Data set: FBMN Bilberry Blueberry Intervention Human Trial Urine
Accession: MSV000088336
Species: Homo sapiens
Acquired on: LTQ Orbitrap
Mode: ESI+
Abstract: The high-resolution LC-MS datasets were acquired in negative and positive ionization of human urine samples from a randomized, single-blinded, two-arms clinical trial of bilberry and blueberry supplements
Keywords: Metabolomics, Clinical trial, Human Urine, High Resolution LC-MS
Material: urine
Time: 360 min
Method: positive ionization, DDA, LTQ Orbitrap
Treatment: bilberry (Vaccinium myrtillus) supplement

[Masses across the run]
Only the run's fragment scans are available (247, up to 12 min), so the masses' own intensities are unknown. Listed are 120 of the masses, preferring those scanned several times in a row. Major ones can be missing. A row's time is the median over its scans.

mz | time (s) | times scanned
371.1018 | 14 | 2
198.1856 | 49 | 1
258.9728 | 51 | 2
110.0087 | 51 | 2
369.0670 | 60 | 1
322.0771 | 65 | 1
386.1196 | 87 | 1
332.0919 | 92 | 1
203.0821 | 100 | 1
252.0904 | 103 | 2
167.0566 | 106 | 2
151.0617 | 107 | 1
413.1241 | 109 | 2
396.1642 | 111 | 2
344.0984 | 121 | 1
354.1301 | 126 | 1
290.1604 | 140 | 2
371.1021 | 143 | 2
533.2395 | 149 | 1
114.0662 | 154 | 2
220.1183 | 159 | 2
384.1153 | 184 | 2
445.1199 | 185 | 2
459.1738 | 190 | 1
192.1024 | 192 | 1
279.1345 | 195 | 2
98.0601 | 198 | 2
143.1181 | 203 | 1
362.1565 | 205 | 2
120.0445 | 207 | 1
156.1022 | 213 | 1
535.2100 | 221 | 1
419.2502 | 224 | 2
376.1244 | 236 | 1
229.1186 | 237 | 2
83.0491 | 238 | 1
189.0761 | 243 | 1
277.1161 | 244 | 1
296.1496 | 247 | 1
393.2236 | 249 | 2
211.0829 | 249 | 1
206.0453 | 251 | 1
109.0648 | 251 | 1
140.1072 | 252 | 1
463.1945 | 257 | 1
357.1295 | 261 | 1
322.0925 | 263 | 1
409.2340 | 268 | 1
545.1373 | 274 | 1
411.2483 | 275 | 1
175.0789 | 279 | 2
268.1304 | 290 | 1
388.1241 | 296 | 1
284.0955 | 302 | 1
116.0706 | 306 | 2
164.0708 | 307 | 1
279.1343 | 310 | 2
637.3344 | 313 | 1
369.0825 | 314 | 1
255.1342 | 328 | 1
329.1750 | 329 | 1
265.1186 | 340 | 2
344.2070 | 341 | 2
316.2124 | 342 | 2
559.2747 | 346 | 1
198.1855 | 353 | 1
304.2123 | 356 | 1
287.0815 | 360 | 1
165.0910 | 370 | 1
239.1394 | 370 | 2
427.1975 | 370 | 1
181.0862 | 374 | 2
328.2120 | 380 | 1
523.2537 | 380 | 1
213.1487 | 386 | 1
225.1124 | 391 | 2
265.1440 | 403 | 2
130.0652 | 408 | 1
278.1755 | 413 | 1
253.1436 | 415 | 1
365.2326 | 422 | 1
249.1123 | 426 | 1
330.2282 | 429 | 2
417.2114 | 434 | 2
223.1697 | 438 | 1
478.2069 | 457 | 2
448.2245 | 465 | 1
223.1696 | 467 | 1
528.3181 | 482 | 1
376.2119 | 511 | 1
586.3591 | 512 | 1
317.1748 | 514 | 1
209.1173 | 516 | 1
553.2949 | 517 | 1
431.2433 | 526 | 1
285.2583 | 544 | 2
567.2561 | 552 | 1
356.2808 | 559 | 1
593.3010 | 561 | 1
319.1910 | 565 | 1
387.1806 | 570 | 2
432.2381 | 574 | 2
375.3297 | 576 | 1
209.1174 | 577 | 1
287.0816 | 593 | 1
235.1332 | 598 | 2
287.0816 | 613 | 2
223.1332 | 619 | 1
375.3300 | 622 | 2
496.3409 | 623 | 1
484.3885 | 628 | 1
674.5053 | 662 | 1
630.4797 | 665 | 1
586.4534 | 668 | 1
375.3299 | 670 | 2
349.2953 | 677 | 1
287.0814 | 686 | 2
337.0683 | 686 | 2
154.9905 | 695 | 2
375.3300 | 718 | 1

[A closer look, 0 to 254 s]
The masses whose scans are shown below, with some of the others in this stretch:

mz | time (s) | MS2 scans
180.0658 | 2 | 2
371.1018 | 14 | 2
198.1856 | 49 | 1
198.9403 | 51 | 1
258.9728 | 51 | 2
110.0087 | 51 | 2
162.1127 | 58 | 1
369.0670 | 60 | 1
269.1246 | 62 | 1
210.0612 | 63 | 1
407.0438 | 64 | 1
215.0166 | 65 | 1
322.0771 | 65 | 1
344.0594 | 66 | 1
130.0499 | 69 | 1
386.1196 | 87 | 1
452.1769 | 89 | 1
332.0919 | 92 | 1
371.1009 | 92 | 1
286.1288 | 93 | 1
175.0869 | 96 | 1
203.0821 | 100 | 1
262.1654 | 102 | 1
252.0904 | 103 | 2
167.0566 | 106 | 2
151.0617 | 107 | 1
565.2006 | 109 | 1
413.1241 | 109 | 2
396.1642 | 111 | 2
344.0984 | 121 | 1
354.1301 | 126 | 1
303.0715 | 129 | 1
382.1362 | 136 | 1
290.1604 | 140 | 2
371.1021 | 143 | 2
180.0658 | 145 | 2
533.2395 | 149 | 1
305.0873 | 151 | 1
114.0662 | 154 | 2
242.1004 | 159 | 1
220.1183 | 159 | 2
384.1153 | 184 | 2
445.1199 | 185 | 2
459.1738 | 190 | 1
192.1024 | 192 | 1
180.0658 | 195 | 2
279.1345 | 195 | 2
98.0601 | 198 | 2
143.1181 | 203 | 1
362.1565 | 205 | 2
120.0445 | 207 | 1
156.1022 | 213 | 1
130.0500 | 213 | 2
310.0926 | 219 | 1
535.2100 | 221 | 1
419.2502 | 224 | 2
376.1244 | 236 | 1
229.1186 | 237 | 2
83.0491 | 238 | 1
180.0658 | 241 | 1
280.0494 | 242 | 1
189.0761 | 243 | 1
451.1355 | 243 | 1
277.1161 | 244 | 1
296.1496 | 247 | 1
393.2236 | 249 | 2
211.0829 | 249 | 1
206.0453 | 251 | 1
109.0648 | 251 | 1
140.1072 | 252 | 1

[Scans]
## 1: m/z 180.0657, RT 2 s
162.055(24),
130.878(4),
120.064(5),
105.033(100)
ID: Ion formula probably C9H10NO3+.
Assigned peaks: 105.033: C7H5O+; 162.055: C9H8NO2+

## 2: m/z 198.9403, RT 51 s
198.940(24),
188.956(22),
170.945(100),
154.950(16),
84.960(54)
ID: Likely inorganic or metal-containing ion.

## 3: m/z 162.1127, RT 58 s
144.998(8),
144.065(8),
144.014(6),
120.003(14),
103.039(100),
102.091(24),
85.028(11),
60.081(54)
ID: Composition C7H16NO3+; not identified further.
Assigned peaks: 60.081: C3H10N+; 85.028: C4H5O2+; 102.091: C5H12NO+; 103.039: C4H7O3+

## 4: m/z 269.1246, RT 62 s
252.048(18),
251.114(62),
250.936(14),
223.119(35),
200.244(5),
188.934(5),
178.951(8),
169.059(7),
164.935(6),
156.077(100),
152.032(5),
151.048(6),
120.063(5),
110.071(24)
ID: C11H17N4O4+; most likely C11H16N4O4 as [M+H]+. No structure assigned. Likely class: Carboxylic acids and derivatives.
Structure candidates for C11H16N4O4 [M+H]+, most likely first: Hydroxyprolyl-Histidine, O=C(O)C(Cc1cnc[nH]1)NC(=O)C1CC(O)CN1 (0.06); N-Acetyl-L-carnosine, CC(=O)NCCC(=O)NC(Cc1cnc[nH]1)C(=O)O (0.04); none of these (0.90)
Assigned peaks: 110.071: C5H8N3+; 156.077: C6H10N3O2+; 223.119: C10H15N4O2+; 251.114: C11H15N4O3+

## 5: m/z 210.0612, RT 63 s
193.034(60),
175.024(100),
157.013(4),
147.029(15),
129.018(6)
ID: Likely Citric acid, O=C(O)CC(O)(CC(=O)O)C(=O)O (C6H8O7, [M+NH4]+). Likely class: Carboxylic acids and derivatives.
Structure candidates for C6H8O7 [M+NH4]+, most likely first: Citric acid, O=C(O)CC(O)(CC(=O)O)C(=O)O (0.78); Isocitric acid, O=C(O)CC(C(=O)O)C(O)C(=O)O (0.03); none of these (0.19)
Assigned peaks: 129.018: C5H5O4+; 147.029: C5H7O5+; 157.013: C6H5O5+; 175.024: C6H7O6+; 193.034: C6H9O7+

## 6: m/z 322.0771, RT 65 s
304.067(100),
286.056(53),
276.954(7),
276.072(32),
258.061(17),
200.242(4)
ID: C11H16NO10+; most likely C11H15NO10 as [M+H]+. No structure assigned.

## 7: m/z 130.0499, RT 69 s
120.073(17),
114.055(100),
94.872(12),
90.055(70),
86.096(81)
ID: C5H8NO3+; most likely C5H7NO3 as [M+H]+. No structure assigned.

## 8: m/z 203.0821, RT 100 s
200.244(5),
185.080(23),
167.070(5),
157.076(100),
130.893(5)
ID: C11H11N2O2+; most likely C11H10N2O2 as [M+H]+. No structure assigned. A better scan would help confirm this.
Assigned peaks: 157.076: C10H9N2+

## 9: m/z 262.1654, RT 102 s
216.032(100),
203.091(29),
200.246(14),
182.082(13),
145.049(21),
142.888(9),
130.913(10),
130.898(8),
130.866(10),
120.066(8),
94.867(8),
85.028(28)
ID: Ion formula probably C12H24NO5+. A better scan would help confirm this. Some main peaks are unassigned, so the spectrum may be mixed.

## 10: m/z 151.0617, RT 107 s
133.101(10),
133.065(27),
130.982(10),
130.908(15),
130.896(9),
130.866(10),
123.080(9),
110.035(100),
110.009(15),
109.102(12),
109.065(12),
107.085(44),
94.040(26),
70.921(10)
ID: Composition C6H7N4O+; not identified further. A better scan would help confirm this.
Assigned peaks: 94.040: C4H4N3+; 110.035: C4H4N3O+

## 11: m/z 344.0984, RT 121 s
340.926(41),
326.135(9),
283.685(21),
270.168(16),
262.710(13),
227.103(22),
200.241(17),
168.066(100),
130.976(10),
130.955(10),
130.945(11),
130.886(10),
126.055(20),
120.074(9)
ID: Mass differences fit C6H8O6 to 168.066.

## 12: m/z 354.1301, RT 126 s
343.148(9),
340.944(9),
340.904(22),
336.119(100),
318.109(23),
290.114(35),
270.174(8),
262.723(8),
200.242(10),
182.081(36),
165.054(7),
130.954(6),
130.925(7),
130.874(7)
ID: Ion formula probably C15H20N3O7+. A better scan would help confirm this.
Assigned peaks: 165.054: C9H9O3+; 182.081: C9H12NO3+; 290.114: C14H16N3O4+; 336.119: C15H18N3O6+

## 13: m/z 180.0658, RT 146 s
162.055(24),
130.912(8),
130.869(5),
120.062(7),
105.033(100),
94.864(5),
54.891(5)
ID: Tentatively Hippuric acid, O=C(O)CNC(=O)c1ccccc1 or a related isomer (C9H9NO3, [M+H]+). Likely class: Benzene and substituted derivatives.
Structure candidates for C9H9NO3 [M+H]+, most likely first: Hippuric acid, O=C(O)CNC(=O)c1ccccc1 (0.39); none of these (0.61)
Assigned peaks: 105.033: C7H5O+; 162.055: C9H8NO2+

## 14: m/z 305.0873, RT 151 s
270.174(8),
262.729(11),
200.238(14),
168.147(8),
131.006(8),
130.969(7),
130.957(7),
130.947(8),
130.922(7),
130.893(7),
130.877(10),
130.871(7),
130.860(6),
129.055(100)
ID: Mass differences fit C6H8O6 to 129.055.

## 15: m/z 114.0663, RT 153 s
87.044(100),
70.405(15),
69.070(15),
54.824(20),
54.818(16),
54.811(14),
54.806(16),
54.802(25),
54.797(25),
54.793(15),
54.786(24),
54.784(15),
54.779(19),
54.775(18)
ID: Composition C4H8N3O+; not identified further. A better scan would help confirm this. Some main peaks are unassigned, so the spectrum may be mixed.

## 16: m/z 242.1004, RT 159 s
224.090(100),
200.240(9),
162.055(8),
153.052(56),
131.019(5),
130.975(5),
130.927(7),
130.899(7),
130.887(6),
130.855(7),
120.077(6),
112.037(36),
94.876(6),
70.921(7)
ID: Likely pantothenic acid, CC(C)(CO)C(O)C(=O)NCCC(=O)O (C9H17NO5, [M+Na]+).
Structure candidates for C9H17NO5 [M+Na]+, most likely first: pantothenic acid, CC(C)(CO)C(O)C(=O)NCCC(=O)O (0.81); none of these (0.19)
Assigned peaks: 112.037: C3H7NNaO2+; 120.077: C6H11NNa+; 153.052: C6H10NaO3+; 224.090: C9H15NNaO4+

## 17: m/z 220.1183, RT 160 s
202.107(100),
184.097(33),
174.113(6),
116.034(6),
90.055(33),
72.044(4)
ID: Comes out with scan 16, and the two masses fit one molecule, C9H17NO5, as [M+Na]+ there and [M+H]+ here. pantothenic acid, CC(C)(CO)C(O)C(=O)NCCC(=O)O; C9H17NO5, [M+H]+. No standard was run. Likely class: Organooxygen compounds.
Structure candidates for C9H17NO5 [M+H]+, most likely first: pantothenic acid, CC(C)(CO)C(O)C(=O)NCCC(=O)O (0.91); none of these (0.09)
Assigned peaks: 72.044: C3H6NO+; 90.055: C3H8NO2+; 116.034: C4H6NO3+ from *C(=O)NCCC(=O)O; 174.113: C8H16NO3+; 184.097: C9H14NO3+; 202.107: C9H16NO4+

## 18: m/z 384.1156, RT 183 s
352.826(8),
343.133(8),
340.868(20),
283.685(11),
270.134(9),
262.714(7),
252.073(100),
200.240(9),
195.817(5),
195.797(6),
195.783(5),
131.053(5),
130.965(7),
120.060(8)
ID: Likely S-N6-succinyladenosine, O=C(O)CC(Nc1ncnc2c1ncn2C1OC(CO)C(O)C1O)C(=O)O (C14H17N5O8, [M+H]+). A better scan would help confirm this.
Structure candidates for C14H17N5O8 [M+H]+, most likely first: S-N6-succinyladenosine, O=C(O)CC(Nc1ncnc2c1ncn2C1OC(CO)C(O)C1O)C(=O)O (0.76); none of these (0.24)
Assigned peaks: 252.073: C9H10N5O4+ from *n1cnc2c(NC(CC(=O)O)C(=O)O)ncnc21

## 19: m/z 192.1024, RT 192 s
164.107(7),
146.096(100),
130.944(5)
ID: Ion formula probably C11H14NO2+. May be an in-source fragment.
Assigned peaks: 146.096: C10H12N+; 164.107: C10H14NO+

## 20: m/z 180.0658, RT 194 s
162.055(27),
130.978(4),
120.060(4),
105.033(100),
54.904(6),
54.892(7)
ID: Tentatively Hippuric acid, O=C(O)CNC(=O)c1ccccc1 or a related isomer (C9H9NO3, [M+H]+). Likely class: Benzene and substituted derivatives.
Structure candidates for C9H9NO3 [M+H]+, most likely first: Hippuric acid, O=C(O)CNC(=O)c1ccccc1 (0.39); none of these (0.61)
Assigned peaks: 105.033: C7H5O+; 162.055: C9H8NO2+

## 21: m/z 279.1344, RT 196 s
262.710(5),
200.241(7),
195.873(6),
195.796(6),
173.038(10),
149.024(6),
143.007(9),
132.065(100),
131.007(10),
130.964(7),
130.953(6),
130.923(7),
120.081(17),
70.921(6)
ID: Tentatively NC(Cc1ccccc1)C(=O)N1CC(O)CC1C(=O)O or a related isomer (C14H18N2O4, [M+H]+). A better scan would help confirm this.
Assigned peaks: 120.081: C8H10N+; 132.065: C5H10NO3+; 149.024: C8H5O3+

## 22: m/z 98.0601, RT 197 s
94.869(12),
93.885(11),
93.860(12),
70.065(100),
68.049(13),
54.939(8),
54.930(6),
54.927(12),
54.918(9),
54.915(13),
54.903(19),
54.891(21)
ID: Ion formula probably C5H8NO+. A better scan would help confirm this.
Assigned peaks: 68.049: C4H6N+; 70.065: C4H8N+

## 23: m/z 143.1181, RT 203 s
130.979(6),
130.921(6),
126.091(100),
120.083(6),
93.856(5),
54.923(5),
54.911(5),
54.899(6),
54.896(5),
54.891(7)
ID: Ion formula probably C7H15N2O+.
Assigned peaks: 126.091: C7H12NO+

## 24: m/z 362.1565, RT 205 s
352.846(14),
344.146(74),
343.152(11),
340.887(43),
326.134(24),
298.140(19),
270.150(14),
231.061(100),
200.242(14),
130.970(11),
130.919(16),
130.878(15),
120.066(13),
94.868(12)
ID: Ion formula probably C14H24N3O8+. A better scan would help confirm this.

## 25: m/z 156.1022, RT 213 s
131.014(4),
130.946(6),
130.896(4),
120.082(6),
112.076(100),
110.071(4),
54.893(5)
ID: Tentative formulas, best first: C8H14NO2+ 0.12.

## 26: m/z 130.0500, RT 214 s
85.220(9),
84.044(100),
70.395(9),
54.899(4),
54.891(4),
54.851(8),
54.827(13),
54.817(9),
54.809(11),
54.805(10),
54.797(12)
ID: C5H8NO3+; most likely C5H7NO3 as [M+H]+. No structure assigned.
Structure candidates for C5H7NO3 [M+H]+, most likely first: Pyroglutamic acid, O=C1CCC(C(=O)O)N1 (0.14); none of these (0.86)
Assigned peaks: 84.044: C4H6NO+

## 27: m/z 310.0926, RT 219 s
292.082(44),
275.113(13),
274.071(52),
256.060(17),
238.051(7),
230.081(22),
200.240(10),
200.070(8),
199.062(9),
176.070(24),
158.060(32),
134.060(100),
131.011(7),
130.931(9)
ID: Ion formula probably C14H16NO7+.
Assigned peaks: 134.060: C8H8NO+; 158.060: C10H8NO+; 176.070: C10H10NO2+; 200.070: C12H10NO2+; 230.081: C13H12NO3+; 256.060: C14H10NO4+; 274.071: C14H12NO5+

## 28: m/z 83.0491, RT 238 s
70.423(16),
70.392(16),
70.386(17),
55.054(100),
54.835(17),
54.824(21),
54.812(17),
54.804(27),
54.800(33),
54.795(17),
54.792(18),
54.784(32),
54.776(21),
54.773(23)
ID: Ion formula probably C5H7O+. A better scan would help confirm this. Some main peaks are unassigned, so the spectrum may be mixed.

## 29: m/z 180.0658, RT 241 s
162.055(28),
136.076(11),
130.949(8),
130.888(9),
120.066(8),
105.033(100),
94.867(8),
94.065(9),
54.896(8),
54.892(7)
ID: Tentatively Hippuric acid, O=C(O)CNC(=O)c1ccccc1 or a related isomer (C9H9NO3, [M+H]+).
Structure candidates for C9H9NO3 [M+H]+, most likely first: Hippuric acid, O=C(O)CNC(=O)c1ccccc1 (0.38); none of these (0.62)
Assigned peaks: 94.065: C6H8N+; 105.033: C7H5O+; 136.076: C8H10NO+; 162.055: C9H8NO2+

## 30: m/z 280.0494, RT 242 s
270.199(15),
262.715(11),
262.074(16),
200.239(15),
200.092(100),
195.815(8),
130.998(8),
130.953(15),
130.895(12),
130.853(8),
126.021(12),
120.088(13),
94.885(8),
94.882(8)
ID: Mass differences fit SO3 to 200.092.

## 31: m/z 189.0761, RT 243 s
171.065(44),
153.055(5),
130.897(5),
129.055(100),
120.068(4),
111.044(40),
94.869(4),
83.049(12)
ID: Ion formula probably C8H13O5+. A better scan would help confirm this.
Structure candidates for C8H12O5 [M+H]+, most likely first: [(2S,4R)-4-hydroxy-6-oxooxan-2-yl]methyl acetate, CC(=O)OCC1CC(O)CC(=O)O1 (0.06); CC(=O)OC1CC2COC(O2)C1O (0.05); Isosorbide-2-acetate, CC(=O)OC1COC2C(O)COC12 (0.04); none of these (0.85)
Assigned peaks: 83.049: C5H7O+; 111.044: C6H7O2+; 129.055: C6H9O3+; 153.055: C8H9O3+; 171.065: C8H11O4+

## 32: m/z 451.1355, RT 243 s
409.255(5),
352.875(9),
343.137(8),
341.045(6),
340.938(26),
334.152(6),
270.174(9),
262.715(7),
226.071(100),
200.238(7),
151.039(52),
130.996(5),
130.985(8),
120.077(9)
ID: The ion at 226.071 would be the monomer if this is a proton-bound dimer.

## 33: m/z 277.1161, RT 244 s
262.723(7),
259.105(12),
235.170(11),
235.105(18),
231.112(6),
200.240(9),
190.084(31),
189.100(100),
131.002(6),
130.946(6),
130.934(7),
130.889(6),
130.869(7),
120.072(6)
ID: C12H18N2NaO4+; most likely C12H18N2O4 as [M+Na]+. No structure assigned. Another ion of the same compound would help confirm this.
Assigned peaks: 189.100: C9H14N2NaO+; 190.084: C9H13NNaO2+; 235.105: C10H16N2NaO3+; 259.105: C12H16N2NaO3+

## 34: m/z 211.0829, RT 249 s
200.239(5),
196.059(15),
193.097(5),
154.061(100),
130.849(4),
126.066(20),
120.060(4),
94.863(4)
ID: Likely 1,3,7-trimethyluric acid, Cn1c(=O)c2c(nc(O)n2C)n(C)c1=O (C8H10N4O3, [M+H]+). Likely class: Imidazopyrimidines.
Structure candidates for C8H10N4O3 [M+H]+, most likely first: 1,3,7-trimethyluric acid, Cn1c(=O)c2c(nc(O)n2C)n(C)c1=O (0.81); 1,7,9-trimethyl-3H-purine-2,6,8-trione, Cn1c(=O)[nH]c2c(c1=O)n(C)c(=O)n2C (0.04); none of these (0.15)
Assigned peaks: 126.066: C5H8N3O+; 154.061: C6H8N3O2+; 196.059: C7H8N4O3+•

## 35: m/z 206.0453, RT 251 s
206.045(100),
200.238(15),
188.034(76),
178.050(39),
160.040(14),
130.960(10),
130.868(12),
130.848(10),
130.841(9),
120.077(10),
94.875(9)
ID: C10H8NO4+; most likely C10H7NO4 as [M+H]+. No structure assigned.
Structure candidates for C10H7NO4 [M+H]+, most likely first: 6-hydroxykynurenic acid, O=C(O)c1cc(=O)c2cc(O)ccc2[nH]1 (0.12); none of these (0.88)
Assigned peaks: 160.040: C9H6NO2+; 178.050: C9H8NO3+; 188.034: C10H6NO3+; 206.045: C10H8NO4+ precursor

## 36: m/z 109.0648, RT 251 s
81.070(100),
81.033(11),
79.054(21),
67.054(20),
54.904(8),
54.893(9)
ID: C7H9O+; most likely C7H8O as [M+H]+. No structure assigned.
Structure candidates for C7H8O [M+H]+, most likely first: Benzyl alcohol, OCc1ccccc1 (0.16); O-Cresol, Cc1ccccc1O (0.04); Cc1cccc(O)c1 (0.04); p-cresol, Cc1ccc(O)cc1 (0.04); none of these (0.72)
Assigned peaks: 67.054: C5H7+; 79.054: C6H7+; 81.033: C5H5O+; 81.070: C6H9+

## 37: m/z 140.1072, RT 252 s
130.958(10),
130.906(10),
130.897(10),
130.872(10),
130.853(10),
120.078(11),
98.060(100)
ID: Ion formula probably C8H14NO+.
Assigned peaks: 98.060: C5H8NO+

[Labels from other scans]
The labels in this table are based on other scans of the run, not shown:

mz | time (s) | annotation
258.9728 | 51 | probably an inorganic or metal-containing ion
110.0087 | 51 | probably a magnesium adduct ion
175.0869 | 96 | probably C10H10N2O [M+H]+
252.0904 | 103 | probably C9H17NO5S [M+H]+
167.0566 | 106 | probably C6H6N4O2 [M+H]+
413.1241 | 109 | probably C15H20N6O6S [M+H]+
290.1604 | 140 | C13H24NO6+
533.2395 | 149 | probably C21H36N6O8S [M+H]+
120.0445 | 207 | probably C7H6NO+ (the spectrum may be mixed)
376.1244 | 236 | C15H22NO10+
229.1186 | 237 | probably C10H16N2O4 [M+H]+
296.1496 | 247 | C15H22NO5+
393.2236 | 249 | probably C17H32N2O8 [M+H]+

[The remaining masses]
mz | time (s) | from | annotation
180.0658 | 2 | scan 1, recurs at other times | tentatively C9H10NO3+ (perhaps background, or a peak's tail)
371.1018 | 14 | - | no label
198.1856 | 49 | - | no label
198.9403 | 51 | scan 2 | probably an inorganic or metal-containing ion
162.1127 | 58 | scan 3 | C7H16NO3+
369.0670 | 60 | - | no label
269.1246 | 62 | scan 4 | probably C11H16N4O4 [M+H]+
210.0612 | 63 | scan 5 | likely Citric acid, C6H8O7 [M+NH4]+
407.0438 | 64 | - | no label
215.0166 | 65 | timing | probably [M+Na]+ of the molecule that gives 210.0612 (likely Citric acid)
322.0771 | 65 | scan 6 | probably C11H15NO10 [M+H]+
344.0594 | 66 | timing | probably [M+Na]+ of the molecule that gives 322.0771 (C11H15NO10)
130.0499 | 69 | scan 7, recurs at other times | probably C5H7NO3 [M+H]+ (perhaps background, or a peak's tail)
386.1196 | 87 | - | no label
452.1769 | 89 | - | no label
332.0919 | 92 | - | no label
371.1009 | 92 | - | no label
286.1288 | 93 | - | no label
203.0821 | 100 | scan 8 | probably C11H10N2O2 [M+H]+
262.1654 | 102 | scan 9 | tentatively C12H24NO5+ (the spectrum may be mixed)
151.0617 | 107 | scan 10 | probably C6H7N4O+
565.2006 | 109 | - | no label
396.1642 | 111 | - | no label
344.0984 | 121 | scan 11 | no label
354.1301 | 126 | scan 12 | tentatively C15H20N3O7+
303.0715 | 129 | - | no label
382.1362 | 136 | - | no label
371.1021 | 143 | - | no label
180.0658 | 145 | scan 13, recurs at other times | tentatively Hippuric acid or an isomer, C9H9NO3 [M+H]+ (perhaps background, or a peak's tail)
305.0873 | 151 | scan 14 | no label
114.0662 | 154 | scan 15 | probably C4H8N3O+ (the spectrum may be mixed)
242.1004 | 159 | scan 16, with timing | probably [M+Na]+ of the molecule that gives 220.1183 (pantothenic acid)
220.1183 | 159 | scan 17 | pantothenic acid, C9H17NO5 [M+H]+
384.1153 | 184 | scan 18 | likely S-N6-succinyladenosine, C14H17N5O8 [M+H]+
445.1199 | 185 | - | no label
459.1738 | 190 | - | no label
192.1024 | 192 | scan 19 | tentatively C11H14NO2+
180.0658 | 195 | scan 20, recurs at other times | tentatively Hippuric acid or an isomer, C9H9NO3 [M+H]+ (perhaps background, or a peak's tail)
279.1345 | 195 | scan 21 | tentatively NC(Cc1ccccc1)C(=O)N1CC(O)CC1C(=O)O or an isomer, C14H18N2O4 [M+H]+
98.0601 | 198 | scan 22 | tentatively C5H8NO+
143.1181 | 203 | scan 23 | tentatively C7H15N2O+
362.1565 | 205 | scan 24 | tentatively C14H24N3O8+
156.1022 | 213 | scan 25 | no label
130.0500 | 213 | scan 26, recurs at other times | probably C5H7NO3 [M+H]+ (perhaps background, or a peak's tail)
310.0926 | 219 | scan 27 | tentatively C14H16NO7+
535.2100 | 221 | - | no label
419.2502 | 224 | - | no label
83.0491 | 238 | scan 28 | tentatively C5H7O+ (the spectrum may be mixed)
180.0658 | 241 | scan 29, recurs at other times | tentatively Hippuric acid or an isomer, C9H9NO3 [M+H]+ (perhaps background, or a peak's tail)
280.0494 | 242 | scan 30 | no label
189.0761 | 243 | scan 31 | tentatively C8H13O5+
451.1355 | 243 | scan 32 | no label
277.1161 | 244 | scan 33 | probably C12H18N2O4 [M+Na]+
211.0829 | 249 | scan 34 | likely 1,3,7-trimethyluric acid, C8H10N4O3 [M+H]+
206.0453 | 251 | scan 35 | probably C10H7NO4 [M+H]+
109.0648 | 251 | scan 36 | probably C7H8O [M+H]+
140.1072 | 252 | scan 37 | tentatively C8H14NO+

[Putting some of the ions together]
- At 63 s, 2 masses probably come from one molecule, likely Citric acid (C6H8O7): 210.0612 [M+NH4]+ and 215.0166 [M+Na]+.
- At 65 s, 2 masses probably come from one molecule, C11H15NO10: 322.0771 [M+H]+ and 344.0594 [M+Na]+.
- At 159 s, 2 masses probably come from one molecule, pantothenic acid (C9H17NO5): 220.1183 [M+H]+ and 242.1004 [M+Na]+.